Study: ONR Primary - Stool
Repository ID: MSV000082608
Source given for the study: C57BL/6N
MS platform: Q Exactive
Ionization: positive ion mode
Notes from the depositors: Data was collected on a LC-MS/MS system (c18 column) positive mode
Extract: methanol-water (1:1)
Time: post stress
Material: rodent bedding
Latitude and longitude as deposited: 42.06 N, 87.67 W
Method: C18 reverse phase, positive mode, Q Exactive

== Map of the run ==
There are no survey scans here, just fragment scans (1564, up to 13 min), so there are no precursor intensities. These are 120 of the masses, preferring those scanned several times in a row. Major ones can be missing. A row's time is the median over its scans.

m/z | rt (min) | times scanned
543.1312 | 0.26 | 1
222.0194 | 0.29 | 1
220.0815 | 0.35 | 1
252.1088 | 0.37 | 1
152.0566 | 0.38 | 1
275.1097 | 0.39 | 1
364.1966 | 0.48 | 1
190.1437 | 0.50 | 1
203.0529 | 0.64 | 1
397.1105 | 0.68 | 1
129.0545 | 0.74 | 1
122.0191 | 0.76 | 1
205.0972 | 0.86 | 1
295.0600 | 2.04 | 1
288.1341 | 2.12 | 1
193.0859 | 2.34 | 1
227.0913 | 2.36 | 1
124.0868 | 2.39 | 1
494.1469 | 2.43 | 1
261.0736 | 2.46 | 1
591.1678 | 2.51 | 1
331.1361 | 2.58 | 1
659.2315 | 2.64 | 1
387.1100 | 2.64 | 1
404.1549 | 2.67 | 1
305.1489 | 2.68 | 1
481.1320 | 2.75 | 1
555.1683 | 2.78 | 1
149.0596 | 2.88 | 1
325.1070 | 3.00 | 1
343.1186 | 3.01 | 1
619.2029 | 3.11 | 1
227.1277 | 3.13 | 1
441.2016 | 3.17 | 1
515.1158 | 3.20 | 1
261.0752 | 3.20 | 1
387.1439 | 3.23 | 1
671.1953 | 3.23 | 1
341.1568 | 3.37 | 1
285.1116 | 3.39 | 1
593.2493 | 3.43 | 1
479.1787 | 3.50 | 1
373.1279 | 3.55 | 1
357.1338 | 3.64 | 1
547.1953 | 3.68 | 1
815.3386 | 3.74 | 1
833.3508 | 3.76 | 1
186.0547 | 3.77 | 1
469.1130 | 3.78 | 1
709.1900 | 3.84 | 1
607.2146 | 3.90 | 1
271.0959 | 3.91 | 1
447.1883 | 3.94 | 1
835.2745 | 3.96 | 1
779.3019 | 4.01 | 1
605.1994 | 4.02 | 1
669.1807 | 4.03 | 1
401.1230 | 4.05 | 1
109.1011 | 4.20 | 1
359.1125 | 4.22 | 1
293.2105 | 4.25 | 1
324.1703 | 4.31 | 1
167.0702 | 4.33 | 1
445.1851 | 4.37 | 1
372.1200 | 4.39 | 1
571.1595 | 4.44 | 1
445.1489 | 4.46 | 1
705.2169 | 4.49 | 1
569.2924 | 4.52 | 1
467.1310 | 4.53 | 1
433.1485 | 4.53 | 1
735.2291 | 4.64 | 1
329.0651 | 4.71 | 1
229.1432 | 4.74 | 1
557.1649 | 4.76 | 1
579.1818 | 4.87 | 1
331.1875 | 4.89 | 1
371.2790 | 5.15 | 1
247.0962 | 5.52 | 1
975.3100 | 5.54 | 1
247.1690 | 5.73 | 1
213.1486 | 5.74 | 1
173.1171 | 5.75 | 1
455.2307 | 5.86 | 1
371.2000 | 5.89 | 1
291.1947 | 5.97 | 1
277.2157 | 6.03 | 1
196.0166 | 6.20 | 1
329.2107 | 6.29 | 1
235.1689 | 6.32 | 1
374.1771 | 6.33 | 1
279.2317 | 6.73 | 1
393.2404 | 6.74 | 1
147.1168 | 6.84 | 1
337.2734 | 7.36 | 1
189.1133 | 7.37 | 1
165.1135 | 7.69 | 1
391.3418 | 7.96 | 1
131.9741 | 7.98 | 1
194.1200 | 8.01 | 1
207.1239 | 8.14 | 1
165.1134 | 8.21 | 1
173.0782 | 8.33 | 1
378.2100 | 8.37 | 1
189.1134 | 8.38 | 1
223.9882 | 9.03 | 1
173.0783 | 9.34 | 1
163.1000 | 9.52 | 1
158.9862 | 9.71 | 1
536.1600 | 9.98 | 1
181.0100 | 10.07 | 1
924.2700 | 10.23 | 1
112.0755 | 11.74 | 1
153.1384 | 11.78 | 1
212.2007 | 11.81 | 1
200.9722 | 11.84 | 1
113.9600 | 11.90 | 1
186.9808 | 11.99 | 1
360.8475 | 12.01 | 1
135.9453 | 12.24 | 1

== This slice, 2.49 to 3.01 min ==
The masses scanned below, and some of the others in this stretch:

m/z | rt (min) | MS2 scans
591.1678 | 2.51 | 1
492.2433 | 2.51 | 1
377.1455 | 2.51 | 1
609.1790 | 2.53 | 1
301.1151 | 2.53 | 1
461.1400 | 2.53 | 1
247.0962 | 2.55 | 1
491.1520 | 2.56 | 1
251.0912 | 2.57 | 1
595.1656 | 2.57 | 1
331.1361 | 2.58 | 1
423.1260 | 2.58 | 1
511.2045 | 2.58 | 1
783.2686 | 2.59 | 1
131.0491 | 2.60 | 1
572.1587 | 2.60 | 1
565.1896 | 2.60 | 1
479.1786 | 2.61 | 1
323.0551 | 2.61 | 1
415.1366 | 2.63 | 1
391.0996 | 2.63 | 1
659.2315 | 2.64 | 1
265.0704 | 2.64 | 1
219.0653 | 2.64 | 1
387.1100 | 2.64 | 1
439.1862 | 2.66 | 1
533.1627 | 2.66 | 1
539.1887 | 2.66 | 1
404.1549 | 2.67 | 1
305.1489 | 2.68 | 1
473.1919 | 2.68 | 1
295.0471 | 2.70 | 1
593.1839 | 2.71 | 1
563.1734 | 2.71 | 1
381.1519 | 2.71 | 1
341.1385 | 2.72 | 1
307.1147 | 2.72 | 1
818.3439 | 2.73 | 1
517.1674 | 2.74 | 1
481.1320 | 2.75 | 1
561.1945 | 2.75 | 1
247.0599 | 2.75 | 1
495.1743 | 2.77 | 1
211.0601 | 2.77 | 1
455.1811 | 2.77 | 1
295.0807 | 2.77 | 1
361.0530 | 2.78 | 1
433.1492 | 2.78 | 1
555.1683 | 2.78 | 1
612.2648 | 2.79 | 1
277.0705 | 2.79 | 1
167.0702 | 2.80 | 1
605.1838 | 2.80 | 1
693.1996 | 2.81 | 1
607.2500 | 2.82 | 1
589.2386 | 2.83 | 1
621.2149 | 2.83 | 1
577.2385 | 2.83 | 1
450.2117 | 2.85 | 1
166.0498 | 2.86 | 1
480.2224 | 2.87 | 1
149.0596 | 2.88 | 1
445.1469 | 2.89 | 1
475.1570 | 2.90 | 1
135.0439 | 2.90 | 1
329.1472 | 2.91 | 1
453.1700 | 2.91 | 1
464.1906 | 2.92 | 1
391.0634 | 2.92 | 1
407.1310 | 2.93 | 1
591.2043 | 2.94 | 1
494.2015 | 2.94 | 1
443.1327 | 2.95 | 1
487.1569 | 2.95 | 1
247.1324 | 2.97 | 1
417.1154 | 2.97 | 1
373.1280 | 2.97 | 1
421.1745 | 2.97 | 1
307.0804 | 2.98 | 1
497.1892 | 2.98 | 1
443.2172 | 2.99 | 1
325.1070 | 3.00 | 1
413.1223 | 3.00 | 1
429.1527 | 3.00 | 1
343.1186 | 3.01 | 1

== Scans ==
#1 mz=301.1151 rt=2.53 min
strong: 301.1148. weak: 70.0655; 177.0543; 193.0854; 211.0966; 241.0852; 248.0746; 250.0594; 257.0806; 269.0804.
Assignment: By mass alone: 70.0655 C4H8N+.

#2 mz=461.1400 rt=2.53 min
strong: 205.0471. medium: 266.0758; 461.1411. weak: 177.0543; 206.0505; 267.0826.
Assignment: Ion C21H26NaO10+, likely [M+Na]+ of C21H26O10; structure open. (p = 0.82).
Possible structures for C21H26O10 [M+Na]+ (probability): COc1cc(C(=O)C(CO)Oc2c(OC)cc(C(O)C(O)CO)cc2OC)ccc1O (in silico) 0.13; not listed 0.87
Peaks: 177.0543 C10H9O3+; 205.0471 C9H10NaO4+; 266.0758 C11H15NaO6+•; 461.1411 C21H26NaO10+ (precursor)

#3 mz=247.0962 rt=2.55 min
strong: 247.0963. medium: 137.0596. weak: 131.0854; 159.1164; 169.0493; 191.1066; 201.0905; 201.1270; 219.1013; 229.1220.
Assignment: The ion is C14H15O4+. (p = 0.99).
Peaks: 131.0854 C10H11+ (loss of C4H4O4); 137.0596 C8H9O2+ (loss of C6H6O2); 159.1164 C12H15+ (loss of C2O4); 169.0493 C8H9O4+ (loss of C6H6); 191.1066 C12H15O2+ (loss of C2O2); 201.0905 C13H13O2+ (loss of CH2O2); 219.1013 C13H15O3+ (loss of CO); 247.0963 C14H15O4+ (precursor)

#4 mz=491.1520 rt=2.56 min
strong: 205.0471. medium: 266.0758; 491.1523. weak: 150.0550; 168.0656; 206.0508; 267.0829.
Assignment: Ion C22H28NaO11+, likely [M+Na]+ of C22H28O11; structure open. (p = 0.96).
Possible structures for C22H28O11 [M+Na]+ (probability): COc1cc(C(=O)C(CO)Oc2c(OC)cc(C(O)C(O)CO)cc2OC)cc(OC)c1O (in silico) 0.19; not listed 0.81
Peaks: 205.0471 C9H10NaO4+; 266.0758 C11H15NaO6+•; 267.0829 C11H16NaO6+; 491.1523 C22H28NaO11+ (precursor)

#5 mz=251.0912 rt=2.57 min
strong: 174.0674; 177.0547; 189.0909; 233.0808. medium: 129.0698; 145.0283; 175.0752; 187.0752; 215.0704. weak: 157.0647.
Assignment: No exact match. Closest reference: Pyrenochaetic acid C 120095, CCCC(=O)c1c(C)cc(C(=O)O)cc1OC ([M+H]+ 237.1121), shifted by +13.9793 (+O -H2). (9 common, 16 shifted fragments) So [M+H]+ of C13H14O5. The link is tentative.
Peaks: 129.0698 C10H9+ (loss of C3H6O5); 145.0283 C9H5O2+ (loss of C4H10O3); 157.0647 C11H9O+ (loss of C2H6O4); 174.0674 C11H10O2+•; 175.0752 C11H11O2+ (loss of C2H4O3); 177.0547 C10H9O3+ (loss of C3H6O2); 187.0752 C12H11O2+ (loss of CH2O2 + H2O); 189.0909 C12H13O2+ (loss of CH2O3); 215.0704 C13H11O3+ (loss of 2 H2O); 233.0808 C13H13O4+ (loss of H2O)

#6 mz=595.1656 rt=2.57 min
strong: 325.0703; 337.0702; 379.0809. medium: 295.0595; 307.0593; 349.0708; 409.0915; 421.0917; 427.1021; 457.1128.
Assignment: The ion is C27H31O15+. (p = 1.00).
Peaks: 295.0595 C17H11O5+; 307.0593 C18H11O5+; 325.0703 C18H13O6+; 337.0702 C19H13O6+; 427.1021 C22H19O9+ (loss of C5H12O6); 457.1128 C23H21O10+ (loss of C4H10O5)

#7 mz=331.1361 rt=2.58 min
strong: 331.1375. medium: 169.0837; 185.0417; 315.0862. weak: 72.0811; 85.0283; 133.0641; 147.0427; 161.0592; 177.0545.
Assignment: Tentative composition C13H24NaO8+. (p = 0.75).
Peaks: 85.0283 C4H5O2+; 133.0641 C9H9O+; 161.0592 C10H9O2+; 169.0837 C7H14NaO3+ (loss of C6H10O5); 177.0545 C10H9O3+; 185.0417 C6H10NaO5+ (loss of C7H14O3); 331.1375 C13H24NaO8+ (precursor)

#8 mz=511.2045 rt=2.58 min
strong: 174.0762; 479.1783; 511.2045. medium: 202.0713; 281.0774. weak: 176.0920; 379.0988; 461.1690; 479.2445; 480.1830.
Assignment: Formula candidates: C25H32N2NaO8+ 0.11. Losses from the precursor: CH4O to 479.1783. By mass alone: 174.0762 C7H12NO4+.

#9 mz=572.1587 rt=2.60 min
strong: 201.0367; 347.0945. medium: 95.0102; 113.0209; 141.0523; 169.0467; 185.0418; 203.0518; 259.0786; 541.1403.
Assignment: Tentative composition C22H31NNaO15+. (p = 0.64).
Peaks: 95.0102 C3H4NaO2+; 113.0209 C3H6NaO3+; 141.0523 C5H10NaO3+; 169.0467 C6H10NaO4+; 185.0418 C6H10NaO5+; 201.0367 C6H10NaO6+; 203.0518 C6H12NaO6+; 259.0786 C9H16NaO7+; 347.0945 C12H20NaO10+; 541.1403 C21H28NNaO14+•

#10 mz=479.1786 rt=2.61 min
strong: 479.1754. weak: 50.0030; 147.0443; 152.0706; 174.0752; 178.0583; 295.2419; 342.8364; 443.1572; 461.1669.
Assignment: Formula candidates: C24H28N2NaO7+ 0.78. If right, neutral C24H28N2O7, [M+Na]+. Under C24H28N2NaO7+: peaks explained: 461.1669 C24H26N2NaO6+, 174.0752 C7H12NO4+, 152.0706 C8H10NO2+, 147.0443 C9H7O2+, 50.0030 C3N+. Losses from the precursor: 2 H2O to 443.1572.

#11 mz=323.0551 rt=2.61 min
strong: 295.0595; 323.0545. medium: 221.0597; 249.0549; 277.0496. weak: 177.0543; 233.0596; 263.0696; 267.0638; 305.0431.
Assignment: The ion is C18H11O6+. (p = 1.00).
Peaks: 221.0597 C15H9O2+ (loss of C3H2O4); 233.0596 C16H9O2+ (loss of C2H2O4); 249.0549 C16H9O3+ (loss of C2H2O3); 277.0496 C17H9O4+ (loss of CH2O2); 295.0595 C17H11O5+ (loss of CO); 323.0545 C18H11O6+ (precursor)

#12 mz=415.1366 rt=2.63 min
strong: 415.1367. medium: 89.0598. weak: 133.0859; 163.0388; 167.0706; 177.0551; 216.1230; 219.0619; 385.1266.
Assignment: Tentative composition C20H24NaO8+. This scan alone may not settle the call. (p = 0.81).
Peaks: 89.0598 C4H9O2+; 133.0859 C6H13O3+; 163.0388 C9H7O3+; 167.0706 C9H11O3+; 177.0551 C10H9O3+; 219.0619 C10H12NaO4+ (loss of C10H12O4); 385.1266 C19H22NaO7+ (loss of CH2O); 415.1367 C20H24NaO8+ (precursor)

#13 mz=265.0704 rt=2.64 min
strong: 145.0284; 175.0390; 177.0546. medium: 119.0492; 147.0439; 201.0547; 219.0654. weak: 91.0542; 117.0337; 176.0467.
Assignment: The ion is C13H13O6+. (p = 0.99).
Peaks: 91.0542 C7H7+ (loss of C6H6O6); 117.0337 C8H5O+ (loss of C5H8O5); 119.0492 C8H7O+ (loss of C5H6O5); 145.0284 C9H5O2+ (loss of C4H8O4); 147.0439 C9H7O2+ (loss of C4H6O4); 175.0390 C10H7O3+ (loss of C3H6O3); 176.0467 C10H8O3+•; 177.0546 C10H9O3+ (loss of C3H4O3); 201.0547 C12H9O3+ (loss of CH2O2 + H2O); 219.0654 C12H11O4+ (loss of CH2O2)

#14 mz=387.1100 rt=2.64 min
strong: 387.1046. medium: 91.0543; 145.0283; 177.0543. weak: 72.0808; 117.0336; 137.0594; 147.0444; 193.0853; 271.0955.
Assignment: Formula candidates: C17H23O8S+ 0.78. If right, neutral C17H22O8S, [M+H]+. Under C17H23O8S+: fragment formulas: 271.0955 C16H15O4+, 193.0853 C11H13O3+, 177.0543 C10H9O3+, 147.0444 C9H7O2+, 145.0283 C9H5O2+, 137.0594 C8H9O2+, 117.0336 C8H5O+, 91.0543 C7H7+.

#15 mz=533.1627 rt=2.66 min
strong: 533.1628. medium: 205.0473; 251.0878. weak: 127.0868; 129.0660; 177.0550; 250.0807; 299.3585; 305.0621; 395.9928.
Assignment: Ion C24H30NaO12+, likely [M+Na]+ of C24H30O12; structure open. (p = 0.97).
Peaks: 177.0550 C10H9O3+; 205.0473 C9H10NaO4+; 250.0807 C11H15NaO5+•; 305.0621 C13H14NaO7+; 533.1628 C24H30NaO12+ (precursor)

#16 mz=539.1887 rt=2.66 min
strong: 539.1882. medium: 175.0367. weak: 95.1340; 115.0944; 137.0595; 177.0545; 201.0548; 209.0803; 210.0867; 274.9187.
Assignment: Formula candidates: C27H32NaO10+ 0.76. If right, neutral C27H32O10, [M+Na]+. Under C27H32NaO10+: peaks explained: 209.0803 C11H13O4+, 201.0548 C12H9O3+, 177.0545 C10H9O3+, 175.0367 C8H8NaO3+, 137.0595 C8H9O2+.

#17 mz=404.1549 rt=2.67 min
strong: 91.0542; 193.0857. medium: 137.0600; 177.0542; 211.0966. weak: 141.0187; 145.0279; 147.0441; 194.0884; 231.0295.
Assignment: Ion C17H26NO10+, likely [M+NH4]+ of C17H22O10; structure open. (p = 0.97).
Possible structures for C17H22O10 [M+NH4]+ (probability): O=C(Cc1ccccc1)OCC(CO)OC1OC(C(=O)O)C(O)C(O)C1O (in silico) 0.07; O=C(Cc1ccccc1)OCC(O)COC1OC(C(=O)O)C(O)C(O)C1O (in silico) 0.04; not listed 0.89
Peaks: 91.0542 C7H7+; 137.0600 C8H9O2+; 141.0187 C6H5O4+; 145.0279 C9H5O2+; 147.0441 C9H7O2+; 177.0542 C10H9O3+; 193.0857 C11H13O3+; 211.0966 C11H15O4+ (loss of C6H11NO6)

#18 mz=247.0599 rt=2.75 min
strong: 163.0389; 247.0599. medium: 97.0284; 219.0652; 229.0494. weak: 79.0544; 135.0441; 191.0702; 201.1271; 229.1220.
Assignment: The ion is C13H11O5+. (p = 0.99).
Peaks: 79.0544 C6H7+ (loss of C7H4O5); 97.0284 C5H5O2+ (loss of C8H6O3); 135.0441 C8H7O2+ (loss of C5H4O3); 163.0389 C9H7O3+ (loss of C4H4O2); 191.0702 C11H11O3+ (loss of C2O2); 219.0652 C12H11O4+ (loss of CO); 229.0494 C13H9O4+ (loss of H2O); 247.0599 C13H11O5+ (precursor)

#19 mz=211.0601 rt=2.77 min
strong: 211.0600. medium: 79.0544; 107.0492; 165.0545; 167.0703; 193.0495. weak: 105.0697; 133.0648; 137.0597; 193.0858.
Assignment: The ion is C10H11O5+. (p = 0.99).
Peaks: 79.0544 C6H7+ (loss of C4H4O5); 105.0697 C8H9+ (loss of C2H2O5); 107.0492 C7H7O+ (loss of C3H4O4); 133.0648 C9H9O+ (loss of CH2O4); 137.0597 C8H9O2+ (loss of C2H2O3); 165.0545 C9H9O3+ (loss of CH2O2); 167.0703 C9H11O3+ (loss of CO2); 193.0495 C10H9O4+ (loss of H2O); 211.0600 C10H11O5+ (precursor)

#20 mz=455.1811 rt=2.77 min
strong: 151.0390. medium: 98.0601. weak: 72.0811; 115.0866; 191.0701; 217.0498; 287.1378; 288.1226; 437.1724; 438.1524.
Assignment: The ion is C24H27N2O7+. (p = 0.98).
Peaks: 72.0811 C4H10N+; 98.0601 C5H8NO+; 115.0866 C5H11N2O+; 151.0390 C8H7O3+; 191.0701 C11H11O3+; 217.0498 C12H9O4+; 287.1378 C16H19N2O3+ (loss of C8H8O4); 288.1226 C16H18NO4+ (loss of C8H9NO3)

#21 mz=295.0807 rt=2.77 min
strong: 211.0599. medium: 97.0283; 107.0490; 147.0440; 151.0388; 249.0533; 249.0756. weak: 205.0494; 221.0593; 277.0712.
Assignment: The ion is C14H15O7+. (p = 0.96).
Peaks: 97.0283 C5H5O2+ (loss of C9H10O5); 107.0490 C7H7O+ (loss of C7H8O6); 147.0440 C9H7O2+ (loss of C5H8O5); 151.0388 C8H7O3+ (loss of C6H8O4); 205.0494 C11H9O4+ (loss of C3H6O3); 211.0599 C10H11O5+ (loss of C4H4O2); 249.0756 C13H13O5+ (loss of CH2O2); 277.0712 C14H13O6+ (loss of H2O)

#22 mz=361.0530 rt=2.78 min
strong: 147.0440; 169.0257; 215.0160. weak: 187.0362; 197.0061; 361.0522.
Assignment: Ion C15H14NaO9+, likely [M+Na]+ of C15H14O9; structure open. (p = 0.98).
Possible structures for C15H14O9 [M+Na]+ (probability): 2-O-acetyl-trans-coutaric acid, CC(=O)OC(C(=O)O)C(OC(=O)C=Cc1ccc(O)cc1)C(=O)O 0.10; O=C(O)CC(C(=O)O)C(OC(=O)C=Cc1ccc(O)cc1)C(=O)O 0.07; O=C(O)CC(CC(=O)O)(OC(=O)C=Cc1ccc(O)cc1)C(=O)O (in silico) 0.04; not listed 0.79
Peaks: 147.0440 C9H7O2+; 169.0257 C9H6NaO2+ (loss of C6H8O7); 187.0362 C9H8NaO3+ (loss of C6H6O6); 197.0061 C6H6NaO6+ (loss of C9H8O3); 215.0160 C6H8NaO7+ (loss of C9H6O2); 361.0522 C15H14NaO9+ (precursor)

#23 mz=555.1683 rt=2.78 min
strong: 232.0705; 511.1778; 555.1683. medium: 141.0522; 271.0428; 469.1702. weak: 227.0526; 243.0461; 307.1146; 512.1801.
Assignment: Ion C23H32NaO14+, likely [M+Na]+ of C23H32O14; structure open. (p = 0.99).
Possible structures for C23H32O14 [M+Na]+ (probability): COc1cc(C=CCO)cc(OC)c1OC(CO)COC1OC(COC(=O)CC(=O)O)C(O)C(O)C1O (in silico) 0.19; not listed 0.81
Peaks: 141.0522 C5H10NaO3+; 227.0526 C8H12NaO6+; 232.0705 C11H13NaO4+•; 271.0428 C9H12NaO8+; 307.1146 C14H20NaO6+; 469.1702 C22H29O11+ (loss of CH3NaO3); 511.1778 C22H32NaO12+ (loss of CO2); 555.1683 C23H32NaO14+ (precursor)

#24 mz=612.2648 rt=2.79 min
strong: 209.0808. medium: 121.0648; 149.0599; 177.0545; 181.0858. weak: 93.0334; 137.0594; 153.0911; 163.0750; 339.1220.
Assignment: Ion C29H42NO13+, likely [M+NH4]+ of C29H38O13; structure open. (p = 0.99).
Peaks: 93.0334 C6H5O+; 121.0648 C8H9O+; 137.0594 C8H9O2+; 149.0599 C9H9O2+; 153.0911 C9H13O2+; 163.0750 C10H11O2+; 177.0545 C10H9O3+; 181.0858 C10H13O3+; 209.0808 C11H13O4+

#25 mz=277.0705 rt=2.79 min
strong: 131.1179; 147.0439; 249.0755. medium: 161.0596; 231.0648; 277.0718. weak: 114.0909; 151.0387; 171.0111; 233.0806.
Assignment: The ion is C14H13O6+. (p = 0.99).
Peaks: 147.0439 C9H7O2+ (loss of C5H6O4); 151.0387 C8H7O3+ (loss of C6H6O3); 161.0596 C10H9O2+ (loss of C4H4O4); 231.0648 C13H11O4+ (loss of CH2O2); 233.0806 C13H13O4+ (loss of CO2); 249.0755 C13H13O5+ (loss of CO); 277.0718 C14H13O6+ (precursor)

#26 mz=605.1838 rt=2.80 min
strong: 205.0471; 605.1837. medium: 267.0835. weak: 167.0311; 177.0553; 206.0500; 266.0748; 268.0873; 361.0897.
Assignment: Ion C27H34NaO14+, likely [M+Na]+ of C27H34O14; structure open. (p = 0.99).
Peaks: 177.0553 C10H9O3+; 205.0471 C9H10NaO4+; 267.0835 C11H16NaO6+; 361.0897 C16H18NaO8+; 605.1837 C27H34NaO14+ (precursor)

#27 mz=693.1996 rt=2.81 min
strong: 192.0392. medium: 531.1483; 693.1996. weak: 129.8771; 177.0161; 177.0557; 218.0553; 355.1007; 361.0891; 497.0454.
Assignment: Ion C30H38NaO17+, likely [M+Na]+ of C30H38O17; structure open. (p = 0.97).
Possible structures for C30H38O17 [M+Na]+ (probability): COc1cc(C=CC(=O)OCC2OC(Oc3cc(OC)c(OC4OC(CO)C(O)C(O)C4O)c(OC)c3)C(O)C(O)C2O)ccc1O (in silico) 0.13; not listed 0.87
Peaks: 177.0161 C7H6NaO4+; 192.0392 C8H9NaO4+•; 355.1007 C14H20NaO9+; 361.0891 C16H18NaO8+; 531.1483 C24H28NaO12+ (loss of C6H10O5); 693.1996 C30H38NaO17+ (precursor)

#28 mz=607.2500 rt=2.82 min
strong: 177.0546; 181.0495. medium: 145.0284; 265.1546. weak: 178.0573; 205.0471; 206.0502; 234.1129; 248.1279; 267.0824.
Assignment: The ion is C29H39N2O12+. (p = 0.90).
Peaks: 145.0284 C9H5O2+; 177.0546 C10H9O3+; 181.0495 C9H9O4+; 234.1129 C13H16NO3+; 248.1279 C14H18NO3+; 265.1546 C14H21N2O3+; 267.0824 C8H15N2O8+

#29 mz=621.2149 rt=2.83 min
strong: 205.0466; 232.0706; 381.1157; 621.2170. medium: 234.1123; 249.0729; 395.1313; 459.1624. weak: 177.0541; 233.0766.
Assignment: Ion C28H38NaO14+, likely [M+Na]+ of C28H38O14; structure open. (p = 0.95). Likely class: Lignan glycosides.
Possible structures for C28H38O14 [M+Na]+ (probability): COc1cc(C=CCO)cc(OC)c1OC(CO)C(O)c1cc(OC)c(OC2OC(CO)C(O)C(O)C2O)c(OC)c1 0.44; COc1cc(C(O)C(COC2OC(CO)C(O)C(O)C2O)Oc2c(OC)cc(CC=CO)cc2OC)cc(OC)c1O 0.04; COc1cc(OC(CO)C(O)c2cc(OC)c(OC3OC(CO)C(O)C(O)C3O)c(OC)c2)c(OC)cc1C=CCO 0.04; not listed 0.48
Peaks: 177.0541 C10H9O3+; 205.0466 C9H10NaO4+; 232.0706 C11H13NaO4+•; 249.0729 C11H14NaO5+; 381.1157 C16H22NaO9+; 395.1313 C17H24NaO9+; 459.1624 C22H28NaO9+ (loss of C6H10O5); 621.2170 C28H38NaO14+ (precursor)

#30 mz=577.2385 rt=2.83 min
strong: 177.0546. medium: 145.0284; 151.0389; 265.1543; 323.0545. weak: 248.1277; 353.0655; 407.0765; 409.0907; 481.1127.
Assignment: Ion C28H37N2O11+, likely [M+H]+ of C28H36N2O11; structure open. (p = 0.94).
Peaks: 145.0284 C9H5O2+; 151.0389 C8H7O3+; 177.0546 C10H9O3+; 248.1277 C14H18NO3+; 265.1543 C14H21N2O3+

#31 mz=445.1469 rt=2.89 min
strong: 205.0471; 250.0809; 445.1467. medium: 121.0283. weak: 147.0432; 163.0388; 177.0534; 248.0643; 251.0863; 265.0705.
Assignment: Ion C21H26NaO9+, likely [M+Na]+ of C21H26O9; structure open. (p = 0.96).
Peaks: 121.0283 C7H5O2+; 163.0388 C9H7O3+; 205.0471 C9H10NaO4+; 250.0809 C11H15NaO5+•; 445.1467 C21H26NaO9+ (precursor)

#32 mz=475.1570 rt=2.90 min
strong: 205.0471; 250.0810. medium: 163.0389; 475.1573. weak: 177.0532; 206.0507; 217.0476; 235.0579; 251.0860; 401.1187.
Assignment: Ion C22H28NaO10+, likely [M+Na]+ of C22H28O10; structure open. (p = 0.93).
Peaks: 163.0389 C9H7O3+; 205.0471 C9H10NaO4+; 235.0579 C10H12NaO5+; 250.0810 C11H15NaO5+•; 475.1573 C22H28NaO10+ (precursor)

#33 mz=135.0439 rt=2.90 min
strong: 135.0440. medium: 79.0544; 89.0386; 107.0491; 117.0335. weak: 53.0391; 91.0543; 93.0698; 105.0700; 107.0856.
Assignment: Level 3: related to the [M+H-H2O]+ ion of Tropic acid, O=C(O)C(CO)c1ccccc1, with -CH2 (-14.0157 Da). 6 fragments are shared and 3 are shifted. Ion formula C8H7O2+. The link is tentative.
Peaks: 79.0544 C6H7+ (loss of C2O2); 89.0386 C7H5+ (loss of CH2O2); 91.0543 C7H7+ (loss of CO2); 107.0491 C7H7O+ (loss of CO); 117.0335 C8H5O+ (loss of H2O); 135.0440 C8H7O2+ (precursor)

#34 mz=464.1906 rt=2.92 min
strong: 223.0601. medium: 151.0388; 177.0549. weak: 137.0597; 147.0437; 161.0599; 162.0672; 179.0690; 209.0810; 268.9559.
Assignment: Tentative composition C23H30NO9+. (p = 0.74).
Peaks: 137.0597 C8H9O2+; 147.0437 C9H7O2+; 151.0388 C8H7O3+; 161.0599 C10H9O2+; 177.0549 C10H9O3+; 209.0810 C11H13O4+; 223.0601 C11H11O5+

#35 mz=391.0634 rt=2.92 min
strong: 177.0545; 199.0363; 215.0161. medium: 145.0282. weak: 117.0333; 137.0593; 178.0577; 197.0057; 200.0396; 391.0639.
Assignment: Ion C16H16NaO10+, likely [M+Na]+ of C16H16O10; structure open. (p = 0.99).
Possible structures for C16H16O10 [M+Na]+ (probability): COc1cc(C=CC(=O)OC(=O)CC(O)(CC(=O)O)C(=O)O)ccc1O 0.21; COc1cc(C=CC(=O)OC(C(=O)O)C(CC(=O)O)C(=O)O)ccc1O (in silico) 0.09; not listed 0.70
Peaks: 145.0282 C9H5O2+; 177.0545 C10H9O3+; 197.0057 C6H6NaO6+ (loss of C10H10O4); 199.0363 C10H8NaO3+ (loss of C6H8O7); 215.0161 C6H8NaO7+ (loss of C10H8O3); 391.0639 C16H16NaO10+ (precursor)

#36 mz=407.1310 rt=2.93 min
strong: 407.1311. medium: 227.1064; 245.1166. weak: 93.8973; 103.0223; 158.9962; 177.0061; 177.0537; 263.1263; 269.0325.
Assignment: Tentative composition C18H24NaO9+. This scan alone may not settle the call. (p = 0.75).
Peaks: 177.0537 C10H9O3+; 227.1064 C15H15O2+; 245.1166 C15H17O3+ (loss of C3H7NaO6); 407.1311 C18H24NaO9+ (precursor)

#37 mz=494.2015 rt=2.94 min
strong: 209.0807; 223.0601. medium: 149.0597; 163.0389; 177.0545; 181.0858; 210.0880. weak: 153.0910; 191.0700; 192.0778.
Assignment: Ion C24H32NO10+, likely [M+NH4]+ of C24H28O10; structure open. (p = 0.98).
Possible structures for C24H28O10 [M+NH4]+ (probability): COc1cc(C(=O)C(COC(C)=O)Oc2c(OC)cc(C)cc2OC)cc(OC)c1OC(C)=O 0.08; COc1cc(C(OC(C)=O)C(C)Oc2c(OC)cc(C=CC(=O)O)cc2OC)cc(OC)c1O (in silico) 0.04; not listed 0.88
Peaks: 149.0597 C9H9O2+; 153.0910 C9H13O2+; 163.0389 C9H7O3+; 177.0545 C10H9O3+; 181.0858 C10H13O3+; 191.0700 C11H11O3+; 192.0778 C11H12O3+•; 209.0807 C11H13O4+; 210.0880 C11H14O4+•; 223.0601 C11H11O5+

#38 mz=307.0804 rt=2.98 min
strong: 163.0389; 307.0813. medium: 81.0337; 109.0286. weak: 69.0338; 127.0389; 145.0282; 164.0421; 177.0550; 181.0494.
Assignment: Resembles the [M+H-H2O]+ spectrum of Chlorogenic Acid (O=C(C=Cc1ccc(O)c(O)c1)OC1CC(O)(C(=O)O)CC(O)C1O, m/z 337.0918); the precursor differs by -CH2O. (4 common, 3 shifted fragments) Ion formula C15H15O7+. The scaffold is a hypothesis.
Peaks: 69.0338 C4H5O+; 81.0337 C5H5O+; 109.0286 C6H5O2+ (loss of C9H10O5); 145.0282 C9H5O2+ (loss of C6H10O5); 163.0389 C9H7O3+ (loss of C6H8O4); 181.0494 C9H9O4+ (loss of C6H6O3); 307.0813 C15H15O7+ (precursor)

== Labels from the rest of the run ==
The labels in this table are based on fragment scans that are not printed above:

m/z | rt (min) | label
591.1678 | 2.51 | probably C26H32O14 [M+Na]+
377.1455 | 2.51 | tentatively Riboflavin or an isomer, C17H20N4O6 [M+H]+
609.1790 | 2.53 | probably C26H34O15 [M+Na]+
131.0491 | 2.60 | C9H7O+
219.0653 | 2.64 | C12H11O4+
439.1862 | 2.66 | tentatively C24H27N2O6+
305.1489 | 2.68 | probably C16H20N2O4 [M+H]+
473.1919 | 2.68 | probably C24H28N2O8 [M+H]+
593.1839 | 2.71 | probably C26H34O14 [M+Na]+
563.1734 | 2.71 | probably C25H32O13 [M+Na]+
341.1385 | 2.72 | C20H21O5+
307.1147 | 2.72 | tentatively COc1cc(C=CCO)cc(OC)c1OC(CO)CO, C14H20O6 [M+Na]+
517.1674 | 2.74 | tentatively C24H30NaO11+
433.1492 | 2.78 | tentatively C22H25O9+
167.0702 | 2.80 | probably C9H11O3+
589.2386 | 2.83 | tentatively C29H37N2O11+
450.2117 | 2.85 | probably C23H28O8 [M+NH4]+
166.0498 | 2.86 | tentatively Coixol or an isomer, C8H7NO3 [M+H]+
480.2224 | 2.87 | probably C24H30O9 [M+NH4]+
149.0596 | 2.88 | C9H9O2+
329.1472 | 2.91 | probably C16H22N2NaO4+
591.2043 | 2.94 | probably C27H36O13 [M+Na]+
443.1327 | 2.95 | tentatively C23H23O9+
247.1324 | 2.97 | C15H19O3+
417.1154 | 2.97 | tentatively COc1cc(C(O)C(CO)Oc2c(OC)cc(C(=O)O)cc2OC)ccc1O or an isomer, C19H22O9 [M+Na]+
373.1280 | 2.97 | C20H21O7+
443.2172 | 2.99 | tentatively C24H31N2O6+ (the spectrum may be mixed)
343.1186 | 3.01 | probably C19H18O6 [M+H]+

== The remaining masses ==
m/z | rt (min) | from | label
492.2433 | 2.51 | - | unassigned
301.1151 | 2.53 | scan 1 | unassigned
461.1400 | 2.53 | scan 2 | probably C21H26O10 [M+Na]+
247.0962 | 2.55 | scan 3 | C14H15O4+
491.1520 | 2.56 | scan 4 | probably C22H28O11 [M+Na]+
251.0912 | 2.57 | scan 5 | probably C13H14O5 [M+H]+
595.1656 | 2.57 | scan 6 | C27H31O15+
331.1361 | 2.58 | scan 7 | tentatively C13H24NaO8+
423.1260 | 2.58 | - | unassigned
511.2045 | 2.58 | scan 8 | unassigned
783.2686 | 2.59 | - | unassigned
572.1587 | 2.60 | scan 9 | tentatively C22H31NNaO15+
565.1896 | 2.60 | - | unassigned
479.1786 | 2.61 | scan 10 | unassigned
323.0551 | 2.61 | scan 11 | C18H11O6+
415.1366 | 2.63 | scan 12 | tentatively C20H24NaO8+
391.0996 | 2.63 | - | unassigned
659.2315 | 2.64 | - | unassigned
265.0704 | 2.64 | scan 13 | C13H13O6+
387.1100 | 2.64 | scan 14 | unassigned
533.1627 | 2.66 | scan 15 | probably C24H30O12 [M+Na]+
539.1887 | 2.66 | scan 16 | unassigned
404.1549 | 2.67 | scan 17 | probably C17H22O10 [M+NH4]+
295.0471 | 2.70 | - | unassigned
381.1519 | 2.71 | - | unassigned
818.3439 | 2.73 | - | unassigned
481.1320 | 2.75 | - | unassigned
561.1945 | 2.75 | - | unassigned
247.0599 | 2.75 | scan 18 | C13H11O5+
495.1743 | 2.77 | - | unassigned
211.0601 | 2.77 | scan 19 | C10H11O5+
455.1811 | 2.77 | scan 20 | C24H27N2O7+
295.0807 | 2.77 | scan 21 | C14H15O7+
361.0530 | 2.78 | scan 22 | probably C15H14O9 [M+Na]+
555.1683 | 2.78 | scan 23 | probably C23H32O14 [M+Na]+
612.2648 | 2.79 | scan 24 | probably C29H38O13 [M+NH4]+
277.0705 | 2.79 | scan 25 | C14H13O6+
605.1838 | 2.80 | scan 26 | probably C27H34O14 [M+Na]+
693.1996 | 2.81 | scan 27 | probably C30H38O17 [M+Na]+
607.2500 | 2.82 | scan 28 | C29H39N2O12+
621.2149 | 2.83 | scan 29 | probably C28H38O14 [M+Na]+
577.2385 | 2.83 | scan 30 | probably C28H36N2O11 [M+H]+
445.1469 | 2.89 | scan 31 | probably C21H26O9 [M+Na]+
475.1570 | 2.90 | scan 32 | probably C22H28O10 [M+Na]+
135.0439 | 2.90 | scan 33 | C8H7O2+
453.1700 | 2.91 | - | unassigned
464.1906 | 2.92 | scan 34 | tentatively C23H30NO9+
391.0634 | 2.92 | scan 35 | probably C16H16O10 [M+Na]+
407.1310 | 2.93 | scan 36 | tentatively C18H24NaO9+
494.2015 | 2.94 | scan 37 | probably C24H28O10 [M+NH4]+
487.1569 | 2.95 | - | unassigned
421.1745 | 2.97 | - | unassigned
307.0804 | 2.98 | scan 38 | C15H15O7+
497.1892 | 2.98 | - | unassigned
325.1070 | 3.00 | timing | probably [M+H-H2O]+ of the molecule that gives 343.1186 (C19H18O6)
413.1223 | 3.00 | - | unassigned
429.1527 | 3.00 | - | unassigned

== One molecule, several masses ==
- At 3.01 min, 2 masses probably come from one molecule, C19H18O6: 343.1186 [M+H]+ and 325.1070 [M+H-H2O]+.